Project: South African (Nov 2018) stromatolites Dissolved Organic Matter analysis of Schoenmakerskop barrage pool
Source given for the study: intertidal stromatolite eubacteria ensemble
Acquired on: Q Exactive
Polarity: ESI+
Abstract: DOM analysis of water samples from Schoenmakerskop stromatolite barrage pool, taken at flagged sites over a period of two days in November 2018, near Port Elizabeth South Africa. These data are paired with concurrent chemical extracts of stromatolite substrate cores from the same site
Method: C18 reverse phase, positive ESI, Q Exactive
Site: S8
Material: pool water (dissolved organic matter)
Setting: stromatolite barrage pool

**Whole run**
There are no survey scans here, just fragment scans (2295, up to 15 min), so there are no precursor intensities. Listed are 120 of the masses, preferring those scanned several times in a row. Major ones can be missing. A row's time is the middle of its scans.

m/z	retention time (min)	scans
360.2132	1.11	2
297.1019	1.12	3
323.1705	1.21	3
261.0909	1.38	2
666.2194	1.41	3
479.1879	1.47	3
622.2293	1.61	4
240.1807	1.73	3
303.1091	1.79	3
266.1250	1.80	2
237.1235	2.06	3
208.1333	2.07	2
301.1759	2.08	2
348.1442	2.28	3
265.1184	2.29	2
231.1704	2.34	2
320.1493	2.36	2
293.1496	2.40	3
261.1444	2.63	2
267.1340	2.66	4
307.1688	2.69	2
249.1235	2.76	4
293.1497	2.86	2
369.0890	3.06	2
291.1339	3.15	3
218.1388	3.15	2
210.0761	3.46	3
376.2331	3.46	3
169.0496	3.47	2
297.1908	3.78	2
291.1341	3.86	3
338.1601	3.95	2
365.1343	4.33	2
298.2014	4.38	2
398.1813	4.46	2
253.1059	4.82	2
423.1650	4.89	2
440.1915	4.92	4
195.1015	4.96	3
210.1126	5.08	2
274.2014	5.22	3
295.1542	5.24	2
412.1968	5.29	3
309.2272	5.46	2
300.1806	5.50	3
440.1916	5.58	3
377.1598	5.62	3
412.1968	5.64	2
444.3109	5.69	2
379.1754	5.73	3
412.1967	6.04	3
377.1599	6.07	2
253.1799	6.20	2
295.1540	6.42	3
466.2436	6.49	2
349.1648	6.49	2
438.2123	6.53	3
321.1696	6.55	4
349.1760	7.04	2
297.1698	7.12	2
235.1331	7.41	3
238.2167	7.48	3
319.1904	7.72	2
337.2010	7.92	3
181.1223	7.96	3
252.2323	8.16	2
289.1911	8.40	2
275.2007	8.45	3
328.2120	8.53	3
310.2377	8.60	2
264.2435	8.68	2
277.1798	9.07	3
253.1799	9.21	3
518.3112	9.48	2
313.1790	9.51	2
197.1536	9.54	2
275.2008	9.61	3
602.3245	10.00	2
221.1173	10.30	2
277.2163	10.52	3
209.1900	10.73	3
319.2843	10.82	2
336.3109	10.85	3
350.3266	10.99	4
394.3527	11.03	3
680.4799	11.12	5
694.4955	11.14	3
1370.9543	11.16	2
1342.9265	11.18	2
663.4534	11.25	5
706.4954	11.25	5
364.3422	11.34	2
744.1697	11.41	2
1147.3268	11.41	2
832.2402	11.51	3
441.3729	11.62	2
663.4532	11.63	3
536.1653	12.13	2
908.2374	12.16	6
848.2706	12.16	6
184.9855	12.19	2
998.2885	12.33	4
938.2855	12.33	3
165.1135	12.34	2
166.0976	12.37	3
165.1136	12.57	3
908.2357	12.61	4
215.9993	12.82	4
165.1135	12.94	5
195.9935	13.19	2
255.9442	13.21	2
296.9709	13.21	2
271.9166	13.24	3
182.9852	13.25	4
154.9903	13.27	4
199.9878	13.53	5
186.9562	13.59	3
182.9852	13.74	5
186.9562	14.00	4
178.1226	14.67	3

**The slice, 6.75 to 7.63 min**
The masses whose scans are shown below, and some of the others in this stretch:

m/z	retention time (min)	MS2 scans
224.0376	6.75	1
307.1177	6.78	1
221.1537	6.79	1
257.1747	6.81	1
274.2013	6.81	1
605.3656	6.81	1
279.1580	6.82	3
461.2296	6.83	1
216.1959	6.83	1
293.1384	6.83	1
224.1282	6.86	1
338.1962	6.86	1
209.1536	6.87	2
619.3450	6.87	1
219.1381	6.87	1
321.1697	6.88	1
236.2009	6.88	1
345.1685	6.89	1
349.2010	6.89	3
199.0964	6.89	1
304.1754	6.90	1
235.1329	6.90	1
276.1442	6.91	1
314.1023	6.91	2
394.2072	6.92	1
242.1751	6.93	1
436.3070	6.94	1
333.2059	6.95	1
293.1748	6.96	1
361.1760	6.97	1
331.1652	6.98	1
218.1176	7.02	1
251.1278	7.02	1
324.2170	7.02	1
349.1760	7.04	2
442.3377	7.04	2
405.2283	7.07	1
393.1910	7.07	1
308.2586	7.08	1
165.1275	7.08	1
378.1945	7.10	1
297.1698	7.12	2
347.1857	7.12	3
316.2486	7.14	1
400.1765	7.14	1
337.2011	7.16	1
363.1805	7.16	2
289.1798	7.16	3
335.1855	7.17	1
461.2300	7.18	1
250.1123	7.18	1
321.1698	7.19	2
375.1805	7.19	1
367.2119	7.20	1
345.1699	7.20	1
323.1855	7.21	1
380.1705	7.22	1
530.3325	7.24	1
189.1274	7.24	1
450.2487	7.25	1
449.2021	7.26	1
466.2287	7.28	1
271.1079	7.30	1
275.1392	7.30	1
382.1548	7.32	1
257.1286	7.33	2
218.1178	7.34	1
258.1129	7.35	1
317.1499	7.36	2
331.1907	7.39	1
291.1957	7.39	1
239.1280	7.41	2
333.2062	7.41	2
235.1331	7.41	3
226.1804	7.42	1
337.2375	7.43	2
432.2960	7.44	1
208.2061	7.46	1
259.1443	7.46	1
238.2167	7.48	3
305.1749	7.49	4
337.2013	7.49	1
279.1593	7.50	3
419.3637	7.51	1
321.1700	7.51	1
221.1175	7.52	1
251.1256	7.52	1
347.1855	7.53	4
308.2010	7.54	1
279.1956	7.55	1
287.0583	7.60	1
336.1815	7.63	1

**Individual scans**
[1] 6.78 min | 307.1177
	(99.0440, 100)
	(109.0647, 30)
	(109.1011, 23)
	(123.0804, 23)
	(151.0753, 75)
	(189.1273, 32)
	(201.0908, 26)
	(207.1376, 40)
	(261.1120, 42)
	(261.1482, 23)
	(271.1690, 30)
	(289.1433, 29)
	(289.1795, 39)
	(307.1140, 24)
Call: Composition C16H19O6+; not identified further.
Peak assignments: 307.1140 precursor; 261.1120 C15H17O4+; 207.1376 C13H19O2+; 201.0908 C13H13O2+; 189.1273 C13H17O+; 151.0753 C9H11O2+; 109.1011 C8H13+; 109.0647 C7H9O+; 99.0440 C5H7O2+

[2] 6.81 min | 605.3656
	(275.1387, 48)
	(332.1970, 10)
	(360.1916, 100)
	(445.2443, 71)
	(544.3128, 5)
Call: Best ion formula, uncertain: C30H49N6O7+.
Peak assignments: 544.3128 C28H42N5O6+; 445.2443 C23H33N4O5+; 360.1916 C19H26N3O4+; 332.1970 C18H26N3O3+; 275.1387 C15H19N2O3+

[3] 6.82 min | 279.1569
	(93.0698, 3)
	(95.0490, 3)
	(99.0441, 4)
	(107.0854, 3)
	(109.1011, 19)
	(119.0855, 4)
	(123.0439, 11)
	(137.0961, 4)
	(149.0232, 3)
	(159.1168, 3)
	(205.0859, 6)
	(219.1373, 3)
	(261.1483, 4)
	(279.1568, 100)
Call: Composition C14H24NaO4+; not identified further. This ion alone may not settle the call.
Peak assignments: 279.1568 precursor; 219.1373 C14H19O2+; 159.1168 C12H15+; 137.0961 C9H13O+; 123.0439 C7H7O2+; 119.0855 C9H11+; 109.1011 C8H13+; 107.0854 C8H11+; 99.0441 C5H7O2+; 95.0490 C6H7O+; 93.0698 C7H9+

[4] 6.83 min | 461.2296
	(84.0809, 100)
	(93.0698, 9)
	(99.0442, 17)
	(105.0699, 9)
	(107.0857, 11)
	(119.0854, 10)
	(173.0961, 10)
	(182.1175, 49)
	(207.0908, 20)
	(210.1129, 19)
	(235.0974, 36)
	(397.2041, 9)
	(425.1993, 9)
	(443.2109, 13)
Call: Tentatively O=CCCCC(=O)NC1(C(=O)NCc2ccc(-c3ccccc3-c3nn[nH]n3)cc2)CCCC1 or a related isomer (C25H28N6O3, [M+H]+).
Peak assignments: 235.0974 C14H11N4+; 210.1129 C11H16NO3+; 207.0908 C14H11N2+; 182.1175 C10H16NO2+; 173.0961 C12H13O+; 119.0854 C9H11+; 107.0857 C8H11+; 105.0699 C8H9+; 99.0442 C5H7O2+; 93.0698 C7H9+; 84.0809 C5H10N+

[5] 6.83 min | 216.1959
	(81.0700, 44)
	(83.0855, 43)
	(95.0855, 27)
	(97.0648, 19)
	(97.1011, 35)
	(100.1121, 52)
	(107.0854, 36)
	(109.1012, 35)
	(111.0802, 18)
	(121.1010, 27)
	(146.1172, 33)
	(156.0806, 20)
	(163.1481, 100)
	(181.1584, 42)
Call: Composition C12H26NO2+; not identified further.
Peak assignments: 181.1584 C12H21O+; 163.1481 C12H19+; 111.0802 C7H11O+; 109.1012 C8H13+; 107.0854 C8H11+; 97.1011 C7H13+; 97.0648 C6H9O+; 95.0855 C7H11+; 83.0855 C6H11+; 81.0700 C6H9+

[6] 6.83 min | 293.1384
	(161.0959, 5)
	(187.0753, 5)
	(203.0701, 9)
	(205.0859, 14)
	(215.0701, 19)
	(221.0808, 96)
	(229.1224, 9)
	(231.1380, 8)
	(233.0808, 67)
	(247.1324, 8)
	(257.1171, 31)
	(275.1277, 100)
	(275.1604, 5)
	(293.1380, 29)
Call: C16H21O5+; most likely C16H20O5 as [M+H]+. No structure assigned.
Peak assignments: 293.1380 precursor; 275.1277 C16H19O4+; 257.1171 C16H17O3+; 247.1324 C15H19O3+; 233.0808 C13H13O4+; 231.1380 C15H19O2+; 229.1224 C15H17O2+; 221.0808 C12H13O4+; 215.0701 C13H11O3+; 205.0859 C12H13O3+; 203.0701 C12H11O3+; 187.0753 C12H11O2+; 161.0959 C11H13O+

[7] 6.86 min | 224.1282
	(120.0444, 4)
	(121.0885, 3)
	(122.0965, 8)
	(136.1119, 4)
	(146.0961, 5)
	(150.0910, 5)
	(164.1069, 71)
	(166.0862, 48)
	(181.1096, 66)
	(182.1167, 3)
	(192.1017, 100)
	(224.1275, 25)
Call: Composition C12H18NO3+; not identified further.
Peak assignments: 224.1275 precursor; 192.1017 C11H14NO2+; 181.1096 C10H15NO2+•; 166.0862 C9H12NO2+; 164.1069 C10H14NO+; 150.0910 C9H12NO+; 146.0961 C10H12N+; 136.1119 C9H14N+; 122.0965 C8H12N+

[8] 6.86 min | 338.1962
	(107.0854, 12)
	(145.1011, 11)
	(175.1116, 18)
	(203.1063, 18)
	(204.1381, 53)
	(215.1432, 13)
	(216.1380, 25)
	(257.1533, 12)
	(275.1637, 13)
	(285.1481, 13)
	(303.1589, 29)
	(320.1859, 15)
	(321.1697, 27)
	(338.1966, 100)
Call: Composition C18H28NO5+; not identified further.
Peak assignments: 338.1966 precursor; 321.1697 C18H25O5+; 320.1859 C18H26NO4+; 303.1589 C18H23O4+; 285.1481 C18H21O3+; 275.1637 C17H23O3+; 257.1533 C17H21O2+; 216.1380 C14H18NO+; 215.1432 C15H19O+; 204.1381 C13H18NO+; 203.1063 C13H15O2+; 175.1116 C12H15O+; 145.1011 C11H13+; 107.0854 C8H11+

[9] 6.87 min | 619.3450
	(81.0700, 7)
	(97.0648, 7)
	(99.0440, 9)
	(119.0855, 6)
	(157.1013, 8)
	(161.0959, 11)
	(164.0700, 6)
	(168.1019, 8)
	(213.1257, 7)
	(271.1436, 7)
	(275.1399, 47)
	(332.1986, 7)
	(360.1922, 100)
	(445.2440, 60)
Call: Best ion formula, uncertain: C30H47N6O8+.
Peak assignments: 445.2440 C23H33N4O5+; 360.1922 C19H26N3O4+; 275.1399 C15H19N2O3+; 271.1436 C16H19N2O2+; 168.1019 C9H14NO2+; 164.0700 C9H10NO2+; 161.0959 C11H13O+; 157.1013 C12H13+; 119.0855 C9H11+; 99.0440 C5H7O2+; 97.0648 C6H9O+; 81.0700 C6H9+

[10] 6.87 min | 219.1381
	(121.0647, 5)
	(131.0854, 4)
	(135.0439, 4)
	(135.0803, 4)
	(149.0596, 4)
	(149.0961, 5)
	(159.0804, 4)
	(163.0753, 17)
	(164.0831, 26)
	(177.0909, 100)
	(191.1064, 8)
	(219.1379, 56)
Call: Composition C14H19O2+; not identified further.
Peak assignments: 219.1379 precursor; 191.1064 C12H15O2+; 177.0909 C11H13O2+; 164.0831 C10H12O2+•; 163.0753 C10H11O2+; 149.0961 C10H13O+; 149.0596 C9H9O2+; 135.0439 C8H7O2+; 121.0647 C8H9O+
Ranked candidates for C14H18O2 [M+H]+: 6% 2,2,7,7-tetramethyl-3,6-dihydrofuro[3,2-g][1]benzofuran, CC1(C)Cc2ccc3c(c2O1)OC(C)(C)C3; 5% 3,8-dimethyl-2,3,4,7,8,9-hexahydropyrano[2,3-g]chromene, CC1COc2cc3c(cc2C1)OCC(C)C3; 4% 2,2-dimethyl-7-(2-methylprop-2-enoxy)-3H-1-benzofuran, C=C(C)COc1cccc2c1OC(C)(C)C2; 85% something else

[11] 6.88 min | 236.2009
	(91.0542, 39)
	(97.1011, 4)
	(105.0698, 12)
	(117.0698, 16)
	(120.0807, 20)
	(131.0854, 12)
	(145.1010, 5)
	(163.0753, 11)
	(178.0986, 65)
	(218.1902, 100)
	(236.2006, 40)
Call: C15H26NO+; most likely C15H25NO as [M+H]+. No structure assigned. Class: Benzene and substituted derivatives.
Peak assignments: 236.2006 precursor; 218.1902 C15H24N+; 120.0807 C8H10N+; 117.0698 C9H9+; 105.0698 C8H9+; 97.1011 C7H13+; 91.0542 C7H7+

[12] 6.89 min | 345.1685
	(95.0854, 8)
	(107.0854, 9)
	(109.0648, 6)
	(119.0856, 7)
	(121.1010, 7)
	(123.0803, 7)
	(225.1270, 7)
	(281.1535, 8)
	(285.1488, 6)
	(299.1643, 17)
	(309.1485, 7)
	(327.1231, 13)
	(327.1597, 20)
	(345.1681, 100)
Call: Composition C20H25O5+; not identified further.
Peak assignments: 345.1681 precursor; 327.1597 C20H23O4+; 309.1485 C20H21O3+; 299.1643 C19H23O3+; 285.1488 C18H21O3+; 281.1535 C19H21O2+; 225.1270 C16H17O+; 119.0856 C9H11+; 109.0648 C7H9O+; 107.0854 C8H11+; 95.0854 C7H11+

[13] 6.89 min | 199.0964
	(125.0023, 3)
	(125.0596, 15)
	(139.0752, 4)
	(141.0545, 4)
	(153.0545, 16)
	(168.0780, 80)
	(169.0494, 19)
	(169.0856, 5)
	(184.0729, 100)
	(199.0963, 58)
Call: C10H15O4+ fits the precursor's mass; [M+H]+ of C10H14O4. Structure not assigned.
Peak assignments: 199.0963 precursor; 169.0856 C9H13O3+; 169.0494 C8H9O4+; 168.0780 C9H12O3+•; 153.0545 C8H9O3+; 141.0545 C7H9O3+; 125.0596 C7H9O2+

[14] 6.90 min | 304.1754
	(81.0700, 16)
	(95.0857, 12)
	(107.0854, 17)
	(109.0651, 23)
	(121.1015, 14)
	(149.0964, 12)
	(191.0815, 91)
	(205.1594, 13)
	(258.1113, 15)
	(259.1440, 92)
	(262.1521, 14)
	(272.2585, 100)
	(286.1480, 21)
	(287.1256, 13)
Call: Best ion formula, uncertain: C14H26NO6+. This spectrum alone may not be enough to confirm it.

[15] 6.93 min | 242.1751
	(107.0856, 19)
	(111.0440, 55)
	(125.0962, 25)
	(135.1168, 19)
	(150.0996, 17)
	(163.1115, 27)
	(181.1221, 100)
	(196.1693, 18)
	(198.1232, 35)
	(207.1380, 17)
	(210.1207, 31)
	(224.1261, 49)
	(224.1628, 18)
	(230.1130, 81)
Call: Best ion formula, uncertain: C13H24NO3+. This ion alone may not settle the call.
Peak assignments: 207.1380 C13H19O2+; 196.1693 C12H22NO+; 181.1221 C11H17O2+; 163.1115 C11H15O+; 135.1168 C10H15+; 125.0962 C8H13O+; 111.0440 C6H7O2+; 107.0856 C8H11+

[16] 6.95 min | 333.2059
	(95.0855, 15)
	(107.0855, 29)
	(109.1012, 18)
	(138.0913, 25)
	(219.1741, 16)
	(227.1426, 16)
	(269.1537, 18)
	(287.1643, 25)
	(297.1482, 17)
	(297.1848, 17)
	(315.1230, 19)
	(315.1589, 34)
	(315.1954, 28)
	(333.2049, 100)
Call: Composition C20H29O4+; not identified further.
Peak assignments: 333.2049 precursor; 315.1954 C20H27O3+; 297.1848 C20H25O2+; 287.1643 C18H23O3+; 269.1537 C18H21O2+; 227.1426 C16H19O+; 219.1741 C15H23O+; 109.1012 C8H13+; 107.0855 C8H11+; 95.0855 C7H11+

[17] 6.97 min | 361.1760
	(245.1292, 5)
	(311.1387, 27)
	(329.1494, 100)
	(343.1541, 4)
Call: C19H25N2O5+; most likely C19H24N2O5 as [M+H]+. No structure assigned.
Peak assignments: 329.1494 C18H21N2O4+; 311.1387 C18H19N2O3+; 245.1292 C14H17N2O2+

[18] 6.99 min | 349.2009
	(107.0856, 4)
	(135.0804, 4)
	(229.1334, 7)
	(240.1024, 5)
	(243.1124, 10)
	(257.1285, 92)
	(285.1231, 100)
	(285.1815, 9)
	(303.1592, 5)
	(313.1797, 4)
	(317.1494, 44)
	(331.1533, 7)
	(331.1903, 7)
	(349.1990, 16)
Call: Composition C20H29O5+; not identified further. A better scan would help confirm this. Some main peaks are unassigned, so the spectrum may be mixed.

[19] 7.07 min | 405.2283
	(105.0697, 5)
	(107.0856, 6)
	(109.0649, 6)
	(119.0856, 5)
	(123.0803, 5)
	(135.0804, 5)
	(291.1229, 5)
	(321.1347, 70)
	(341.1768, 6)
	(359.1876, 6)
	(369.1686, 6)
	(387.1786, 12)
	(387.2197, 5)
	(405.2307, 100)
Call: Ranked ion formulas (unconfirmed): C24H29N4O2+, score 0.63. The first would be C24H28N4O2 as [M+H]+. Under C24H29N4O2+: assigned product ions: 341.1768 C22H21N4+, 321.1347 C18H17N4O2+, 291.1229 C17H15N4O+, 119.0856 C9H11+, 109.0649 C7H9O+, 107.0856 C8H11+, 105.0697 C8H9+.

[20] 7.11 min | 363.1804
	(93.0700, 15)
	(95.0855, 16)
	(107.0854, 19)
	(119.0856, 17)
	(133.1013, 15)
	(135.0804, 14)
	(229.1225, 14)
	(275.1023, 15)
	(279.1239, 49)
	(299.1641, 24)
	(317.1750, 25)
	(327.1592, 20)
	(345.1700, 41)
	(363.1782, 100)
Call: C20H27O6+; most likely C20H26O6 as [M+H]+. No structure assigned.
Peak assignments: 363.1782 precursor; 345.1700 C20H25O5+; 327.1592 C20H23O4+; 317.1750 C19H25O4+; 299.1641 C19H23O3+; 229.1225 C15H17O2+; 119.0856 C9H11+; 107.0854 C8H11+; 95.0855 C7H11+; 93.0700 C7H9+
Ranked candidates for C20H26O6 [M+H]+: 15% Nodosin, C=C1C(=O)C23CC1CC(O)C2C12COC(O)C1C(C)(C)CCC2OC3=O; 85% something else

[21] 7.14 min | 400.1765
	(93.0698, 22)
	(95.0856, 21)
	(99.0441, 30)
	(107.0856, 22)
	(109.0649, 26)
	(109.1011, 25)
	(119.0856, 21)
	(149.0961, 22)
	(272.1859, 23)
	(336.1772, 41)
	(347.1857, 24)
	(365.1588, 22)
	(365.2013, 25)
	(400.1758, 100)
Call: C17H31NNaO6S+; most likely C17H31NO6S as [M+Na]+. No structure assigned.
Peak assignments: 400.1758 precursor; 336.1772 C16H27NNaO5+; 272.1859 C14H26NO4+; 149.0961 C10H13O+; 119.0856 C9H11+; 109.1011 C8H13+; 109.0649 C7H9O+; 107.0856 C8H11+; 99.0441 C5H7O2+; 95.0856 C7H11+; 93.0698 C7H9+

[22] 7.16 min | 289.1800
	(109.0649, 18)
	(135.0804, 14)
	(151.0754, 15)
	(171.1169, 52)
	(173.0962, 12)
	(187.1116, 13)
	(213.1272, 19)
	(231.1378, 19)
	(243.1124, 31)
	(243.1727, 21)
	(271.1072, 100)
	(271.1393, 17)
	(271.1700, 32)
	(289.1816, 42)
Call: Composition C18H25O3+; not identified further.
Peak assignments: 289.1816 precursor; 271.1700 C18H23O2+; 231.1378 C15H19O2+; 213.1272 C15H17O+; 187.1116 C13H15O+; 173.0962 C12H13O+; 171.1169 C13H15+; 151.0754 C9H11O2+; 109.0649 C7H9O+

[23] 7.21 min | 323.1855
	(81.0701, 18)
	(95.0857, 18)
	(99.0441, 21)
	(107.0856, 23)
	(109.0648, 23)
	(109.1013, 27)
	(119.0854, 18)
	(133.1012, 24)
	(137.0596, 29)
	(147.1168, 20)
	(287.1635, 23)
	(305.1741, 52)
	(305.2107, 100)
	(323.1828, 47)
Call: Composition C18H27O5+; not identified further.
Peak assignments: 323.1828 precursor; 305.1741 C18H25O4+; 287.1635 C18H23O3+; 147.1168 C11H15+; 137.0596 C8H9O2+; 119.0854 C9H11+; 109.1013 C8H13+; 109.0648 C7H9O+; 107.0856 C8H11+; 99.0441 C5H7O2+; 95.0857 C7H11+; 81.0701 C6H9+

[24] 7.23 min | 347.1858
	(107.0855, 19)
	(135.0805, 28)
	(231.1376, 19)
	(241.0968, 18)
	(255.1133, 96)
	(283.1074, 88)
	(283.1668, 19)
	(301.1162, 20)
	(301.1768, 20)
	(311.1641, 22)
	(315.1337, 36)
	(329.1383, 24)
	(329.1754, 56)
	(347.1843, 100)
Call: Composition C20H27O5+; not identified further.
Peak assignments: 347.1843 precursor; 329.1754 C20H25O4+; 311.1641 C20H23O3+; 231.1376 C15H19O2+; 107.0855 C8H11+

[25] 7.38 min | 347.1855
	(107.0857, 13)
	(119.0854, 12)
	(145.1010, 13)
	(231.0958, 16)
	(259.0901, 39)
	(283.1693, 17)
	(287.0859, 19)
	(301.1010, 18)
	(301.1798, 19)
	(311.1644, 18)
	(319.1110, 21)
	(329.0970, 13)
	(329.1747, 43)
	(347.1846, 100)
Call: Composition C20H27O5+; not identified further.
Peak assignments: 347.1846 precursor; 329.1747 C20H25O4+; 311.1644 C20H23O3+; 301.1798 C19H25O3+; 283.1693 C19H23O2+; 145.1010 C11H13+; 119.0854 C9H11+; 107.0857 C8H11+

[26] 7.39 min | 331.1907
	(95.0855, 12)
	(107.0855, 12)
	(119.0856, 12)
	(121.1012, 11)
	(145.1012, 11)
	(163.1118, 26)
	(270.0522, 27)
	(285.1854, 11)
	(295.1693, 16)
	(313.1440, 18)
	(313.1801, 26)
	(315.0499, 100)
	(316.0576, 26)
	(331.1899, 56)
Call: Composition C20H27O4+; not identified further.

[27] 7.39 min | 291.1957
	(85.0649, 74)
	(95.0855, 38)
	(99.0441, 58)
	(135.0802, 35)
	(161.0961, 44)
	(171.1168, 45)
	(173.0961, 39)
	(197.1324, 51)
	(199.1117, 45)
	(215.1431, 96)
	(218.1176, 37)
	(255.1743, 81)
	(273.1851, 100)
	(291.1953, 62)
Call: Composition C18H27O3+; not identified further.
Peak assignments: 291.1953 precursor; 273.1851 C18H25O2+; 255.1743 C18H23O+; 215.1431 C15H19O+; 197.1324 C15H17+; 173.0961 C12H13O+; 171.1168 C13H15+; 161.0961 C11H13O+; 99.0441 C5H7O2+; 95.0855 C7H11+; 85.0649 C5H9O+

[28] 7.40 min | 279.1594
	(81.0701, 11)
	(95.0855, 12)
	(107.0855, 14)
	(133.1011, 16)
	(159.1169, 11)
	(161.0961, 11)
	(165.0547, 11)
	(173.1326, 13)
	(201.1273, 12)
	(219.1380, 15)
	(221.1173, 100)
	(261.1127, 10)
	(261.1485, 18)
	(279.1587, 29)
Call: C16H23O4+; most likely C16H22O4 as [M+H]+. No structure assigned.
Peak assignments: 279.1587 precursor; 261.1485 C16H21O3+; 221.1173 C13H17O3+; 219.1380 C14H19O2+; 201.1273 C14H17O+; 173.1326 C13H17+; 165.0547 C9H9O3+; 161.0961 C11H13O+; 159.1169 C12H15+; 107.0855 C8H11+; 95.0855 C7H11+; 81.0701 C6H9+

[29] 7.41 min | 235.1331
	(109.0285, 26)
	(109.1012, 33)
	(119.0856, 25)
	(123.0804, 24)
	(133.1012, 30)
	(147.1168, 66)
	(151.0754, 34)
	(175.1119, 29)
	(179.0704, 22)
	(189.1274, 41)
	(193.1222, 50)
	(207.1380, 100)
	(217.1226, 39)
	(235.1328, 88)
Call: Composition C14H19O3+; not identified further.
Peak assignments: 235.1328 precursor; 217.1226 C14H17O2+; 207.1380 C13H19O2+; 193.1222 C12H17O2+; 189.1274 C13H17O+; 179.0704 C10H11O3+; 175.1119 C12H15O+; 151.0754 C9H11O2+; 147.1168 C11H15+; 119.0856 C9H11+; 109.1012 C8H13+; 109.0285 C6H5O2+

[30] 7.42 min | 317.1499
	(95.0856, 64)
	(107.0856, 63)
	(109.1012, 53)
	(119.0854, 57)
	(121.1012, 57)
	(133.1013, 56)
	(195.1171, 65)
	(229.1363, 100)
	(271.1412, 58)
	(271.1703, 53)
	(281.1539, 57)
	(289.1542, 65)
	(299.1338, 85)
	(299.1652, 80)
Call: Composition C17H21N2O4+; not identified further. A better scan would help confirm this.
Peak assignments: 289.1542 C16H21N2O3+; 195.1171 C15H15+; 119.0854 C9H11+; 109.1012 C8H13+; 107.0856 C8H11+; 95.0856 C7H11+

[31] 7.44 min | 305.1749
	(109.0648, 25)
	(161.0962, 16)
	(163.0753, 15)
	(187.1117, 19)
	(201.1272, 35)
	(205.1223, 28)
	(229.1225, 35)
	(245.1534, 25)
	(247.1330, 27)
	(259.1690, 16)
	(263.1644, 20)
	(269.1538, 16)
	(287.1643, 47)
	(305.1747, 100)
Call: Composition C18H25O4+; not identified further.
Peak assignments: 305.1747 precursor; 287.1643 C18H23O3+; 269.1538 C18H21O2+; 263.1644 C16H23O3+; 259.1690 C17H23O2+; 247.1330 C15H19O3+; 245.1534 C16H21O2+; 229.1225 C15H17O2+; 205.1223 C13H17O2+; 201.1272 C14H17O+; 187.1117 C13H15O+; 163.0753 C10H11O2+; 161.0962 C11H13O+; 109.0648 C7H9O+

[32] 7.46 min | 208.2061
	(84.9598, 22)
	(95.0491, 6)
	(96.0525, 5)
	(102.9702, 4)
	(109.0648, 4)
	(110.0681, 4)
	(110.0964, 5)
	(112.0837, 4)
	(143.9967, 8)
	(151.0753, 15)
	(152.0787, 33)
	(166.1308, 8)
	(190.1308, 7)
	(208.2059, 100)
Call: Low-mass fragments fit 110.0964 C7H12N+.

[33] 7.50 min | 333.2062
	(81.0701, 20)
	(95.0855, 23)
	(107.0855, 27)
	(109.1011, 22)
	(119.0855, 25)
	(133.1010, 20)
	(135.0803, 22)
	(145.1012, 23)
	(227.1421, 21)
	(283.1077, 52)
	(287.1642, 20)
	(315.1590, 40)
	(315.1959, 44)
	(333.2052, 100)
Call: C20H29O4+; most likely C20H28O4 as [M+H]+. No structure assigned.
Peak assignments: 333.2052 precursor; 315.1959 C20H27O3+; 287.1642 C18H23O3+; 227.1421 C16H19O+; 145.1012 C11H13+; 119.0855 C9H11+; 109.1011 C8H13+; 107.0855 C8H11+; 95.0855 C7H11+; 81.0701 C6H9+

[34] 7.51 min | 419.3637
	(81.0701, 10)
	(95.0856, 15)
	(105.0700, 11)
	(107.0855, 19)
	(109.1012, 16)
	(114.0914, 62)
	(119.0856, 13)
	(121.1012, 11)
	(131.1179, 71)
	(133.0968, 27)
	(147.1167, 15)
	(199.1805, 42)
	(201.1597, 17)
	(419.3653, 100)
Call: C26H47N2O2+; most likely C26H46N2O2 as [M+H]+. No structure assigned.
Peak assignments: 419.3653 precursor; 201.1597 C10H21N2O2+; 199.1805 C11H23N2O+; 147.1167 C11H15+; 131.1179 C6H15N2O+; 119.0856 C9H11+; 114.0914 C6H12NO+; 109.1012 C8H13+; 107.0855 C8H11+; 105.0700 C8H9+; 95.0856 C7H11+; 81.0701 C6H9+

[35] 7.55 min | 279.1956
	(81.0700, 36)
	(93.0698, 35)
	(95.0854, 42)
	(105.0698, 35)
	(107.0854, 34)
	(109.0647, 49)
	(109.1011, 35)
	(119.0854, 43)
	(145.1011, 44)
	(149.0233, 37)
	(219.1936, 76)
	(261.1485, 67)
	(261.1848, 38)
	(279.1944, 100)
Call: Composition C17H27O3+; not identified further.
Peak assignments: 279.1944 precursor; 261.1848 C17H25O2+; 145.1011 C11H13+; 119.0854 C9H11+; 109.1011 C8H13+; 109.0647 C7H9O+; 107.0854 C8H11+; 105.0698 C8H9+; 95.0854 C7H11+; 93.0698 C7H9+; 81.0700 C6H9+

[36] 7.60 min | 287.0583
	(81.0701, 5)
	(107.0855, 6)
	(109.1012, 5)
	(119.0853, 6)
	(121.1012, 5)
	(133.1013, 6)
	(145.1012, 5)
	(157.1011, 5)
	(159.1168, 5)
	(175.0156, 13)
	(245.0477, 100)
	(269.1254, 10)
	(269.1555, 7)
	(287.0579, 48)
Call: Composition C15H12ClN2O2+; not identified further.
Peak assignments: 287.0579 precursor; 245.0477 C13H10ClN2O+

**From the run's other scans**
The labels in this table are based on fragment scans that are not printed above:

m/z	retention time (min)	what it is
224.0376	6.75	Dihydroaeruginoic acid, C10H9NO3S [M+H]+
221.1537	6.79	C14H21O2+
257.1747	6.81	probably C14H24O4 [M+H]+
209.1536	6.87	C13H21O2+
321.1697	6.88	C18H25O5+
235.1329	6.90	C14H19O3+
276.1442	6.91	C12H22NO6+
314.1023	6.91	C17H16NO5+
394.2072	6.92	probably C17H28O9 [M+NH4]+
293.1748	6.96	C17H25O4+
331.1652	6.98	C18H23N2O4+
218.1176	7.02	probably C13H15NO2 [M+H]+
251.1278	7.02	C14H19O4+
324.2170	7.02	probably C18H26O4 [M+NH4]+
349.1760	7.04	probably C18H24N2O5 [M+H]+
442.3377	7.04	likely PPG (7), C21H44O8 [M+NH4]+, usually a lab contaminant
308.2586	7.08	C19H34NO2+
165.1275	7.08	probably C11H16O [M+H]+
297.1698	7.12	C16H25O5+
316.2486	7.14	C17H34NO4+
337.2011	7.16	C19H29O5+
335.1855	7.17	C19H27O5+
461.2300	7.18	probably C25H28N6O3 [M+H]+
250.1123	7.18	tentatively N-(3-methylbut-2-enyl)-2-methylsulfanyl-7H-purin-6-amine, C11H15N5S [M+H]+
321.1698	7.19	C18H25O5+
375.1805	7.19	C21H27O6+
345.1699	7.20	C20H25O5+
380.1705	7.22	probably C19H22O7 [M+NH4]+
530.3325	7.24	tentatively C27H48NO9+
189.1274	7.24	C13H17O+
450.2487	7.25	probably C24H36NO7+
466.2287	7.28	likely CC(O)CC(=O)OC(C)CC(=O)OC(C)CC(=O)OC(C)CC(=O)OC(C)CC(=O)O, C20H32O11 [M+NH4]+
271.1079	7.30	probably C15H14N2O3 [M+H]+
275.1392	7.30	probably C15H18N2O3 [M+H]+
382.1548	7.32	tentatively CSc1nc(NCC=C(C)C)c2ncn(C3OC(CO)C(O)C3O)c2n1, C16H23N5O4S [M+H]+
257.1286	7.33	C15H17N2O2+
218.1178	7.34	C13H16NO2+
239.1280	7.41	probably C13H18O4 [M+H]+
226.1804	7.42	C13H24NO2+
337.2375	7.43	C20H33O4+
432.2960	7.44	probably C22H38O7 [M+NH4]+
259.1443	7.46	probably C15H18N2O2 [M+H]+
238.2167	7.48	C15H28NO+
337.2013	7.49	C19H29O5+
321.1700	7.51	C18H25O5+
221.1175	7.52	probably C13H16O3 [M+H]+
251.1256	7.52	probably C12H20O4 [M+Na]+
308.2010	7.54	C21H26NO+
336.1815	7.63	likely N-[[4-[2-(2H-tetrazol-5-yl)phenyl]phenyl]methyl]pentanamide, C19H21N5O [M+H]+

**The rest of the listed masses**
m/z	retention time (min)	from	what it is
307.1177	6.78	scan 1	C16H19O6+
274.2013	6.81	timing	probably [M+NH4]+ of the molecule that gives 257.1747 (C14H24O4)
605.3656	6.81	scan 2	tentatively C30H49N6O7+
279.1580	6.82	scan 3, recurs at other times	probably C14H24NaO4+ (perhaps background, or a peak's tail)
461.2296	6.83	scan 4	tentatively O=CCCCC(=O)NC1(C(=O)NCc2ccc(-c3ccccc3-c3nn[nH]n3)cc2)CCCC1 or an isomer, C25H28N6O3 [M+H]+
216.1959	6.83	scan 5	C12H26NO2+
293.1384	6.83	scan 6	probably C16H20O5 [M+H]+
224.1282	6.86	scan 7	C12H18NO3+
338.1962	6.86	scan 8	C18H28NO5+
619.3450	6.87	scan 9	tentatively C30H47N6O8+
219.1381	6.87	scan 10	C14H19O2+
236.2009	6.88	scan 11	probably C15H25NO [M+H]+
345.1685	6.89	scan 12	C20H25O5+
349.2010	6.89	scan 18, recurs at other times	probably C20H29O5+ (the spectrum may be mixed) (perhaps background, or a peak's tail)
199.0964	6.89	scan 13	probably C10H14O4 [M+H]+
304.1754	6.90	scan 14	tentatively C14H26NO6+
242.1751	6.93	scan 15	tentatively C13H24NO3+
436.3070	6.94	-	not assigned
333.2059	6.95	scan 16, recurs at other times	C20H29O4+ (perhaps background, or a peak's tail)
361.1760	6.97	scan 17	probably C19H24N2O5 [M+H]+
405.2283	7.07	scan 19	not assigned
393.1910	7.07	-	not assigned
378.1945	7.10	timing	probably [M+H]+ of the molecule that gives 400.1765 (C17H31NO6S)
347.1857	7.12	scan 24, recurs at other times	C20H27O5+ (perhaps background, or a peak's tail)
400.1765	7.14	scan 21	probably C17H31NO6S [M+Na]+
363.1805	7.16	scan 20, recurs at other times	probably C20H26O6 [M+H]+ (perhaps background, or a peak's tail)
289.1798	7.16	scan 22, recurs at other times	C18H25O3+ (perhaps background, or a peak's tail)
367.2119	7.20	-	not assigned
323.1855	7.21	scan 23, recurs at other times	C18H27O5+ (perhaps background, or a peak's tail)
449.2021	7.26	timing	probably [M+H]+ of the molecule that gives 466.2287 (C20H32O11)
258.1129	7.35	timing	probably [M+H-NH3]+ of the molecule that gives 275.1392 (C15H18N2O3)
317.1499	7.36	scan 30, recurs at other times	probably C17H21N2O4+ (perhaps background, or a peak's tail)
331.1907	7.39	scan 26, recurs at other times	probably C20H27O4+ (perhaps background, or a peak's tail)
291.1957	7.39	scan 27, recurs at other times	C18H27O3+ (perhaps background, or a peak's tail)
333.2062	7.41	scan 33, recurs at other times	probably C20H28O4 [M+H]+ (perhaps background, or a peak's tail)
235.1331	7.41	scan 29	C14H19O3+
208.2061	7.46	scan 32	not assigned
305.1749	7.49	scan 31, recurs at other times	C18H25O4+ (perhaps background, or a peak's tail)
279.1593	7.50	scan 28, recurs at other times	probably C16H22O4 [M+H]+ (perhaps background, or a peak's tail)
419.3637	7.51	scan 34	probably C26H46N2O2 [M+H]+
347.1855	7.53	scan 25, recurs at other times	C20H27O5+ (perhaps background, or a peak's tail)
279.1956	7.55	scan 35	C17H27O3+
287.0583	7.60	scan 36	C15H12ClN2O2+

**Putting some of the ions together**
- At 6.81 min, 2 masses probably come from one molecule, C14H24O4: 257.1747 [M+H]+ and 274.2013 [M+NH4]+.
- At 7.14 min, 2 masses probably come from one molecule, C17H31NO6S: 400.1765 [M+Na]+ and 378.1945 [M+H]+.
- At 7.28 min, 2 masses probably come from one molecule, likely CC(O)CC(=O)OC(C)CC(=O)OC(C)CC(=O)OC(C)CC(=O)OC(C)CC(=O)O (C20H32O11): 466.2287 [M+NH4]+ and 449.2021 [M+H]+.
- At 7.30 min, 2 masses probably come from one molecule, C15H18N2O3: 275.1392 [M+H]+ and 258.1129 [M+H-NH3]+.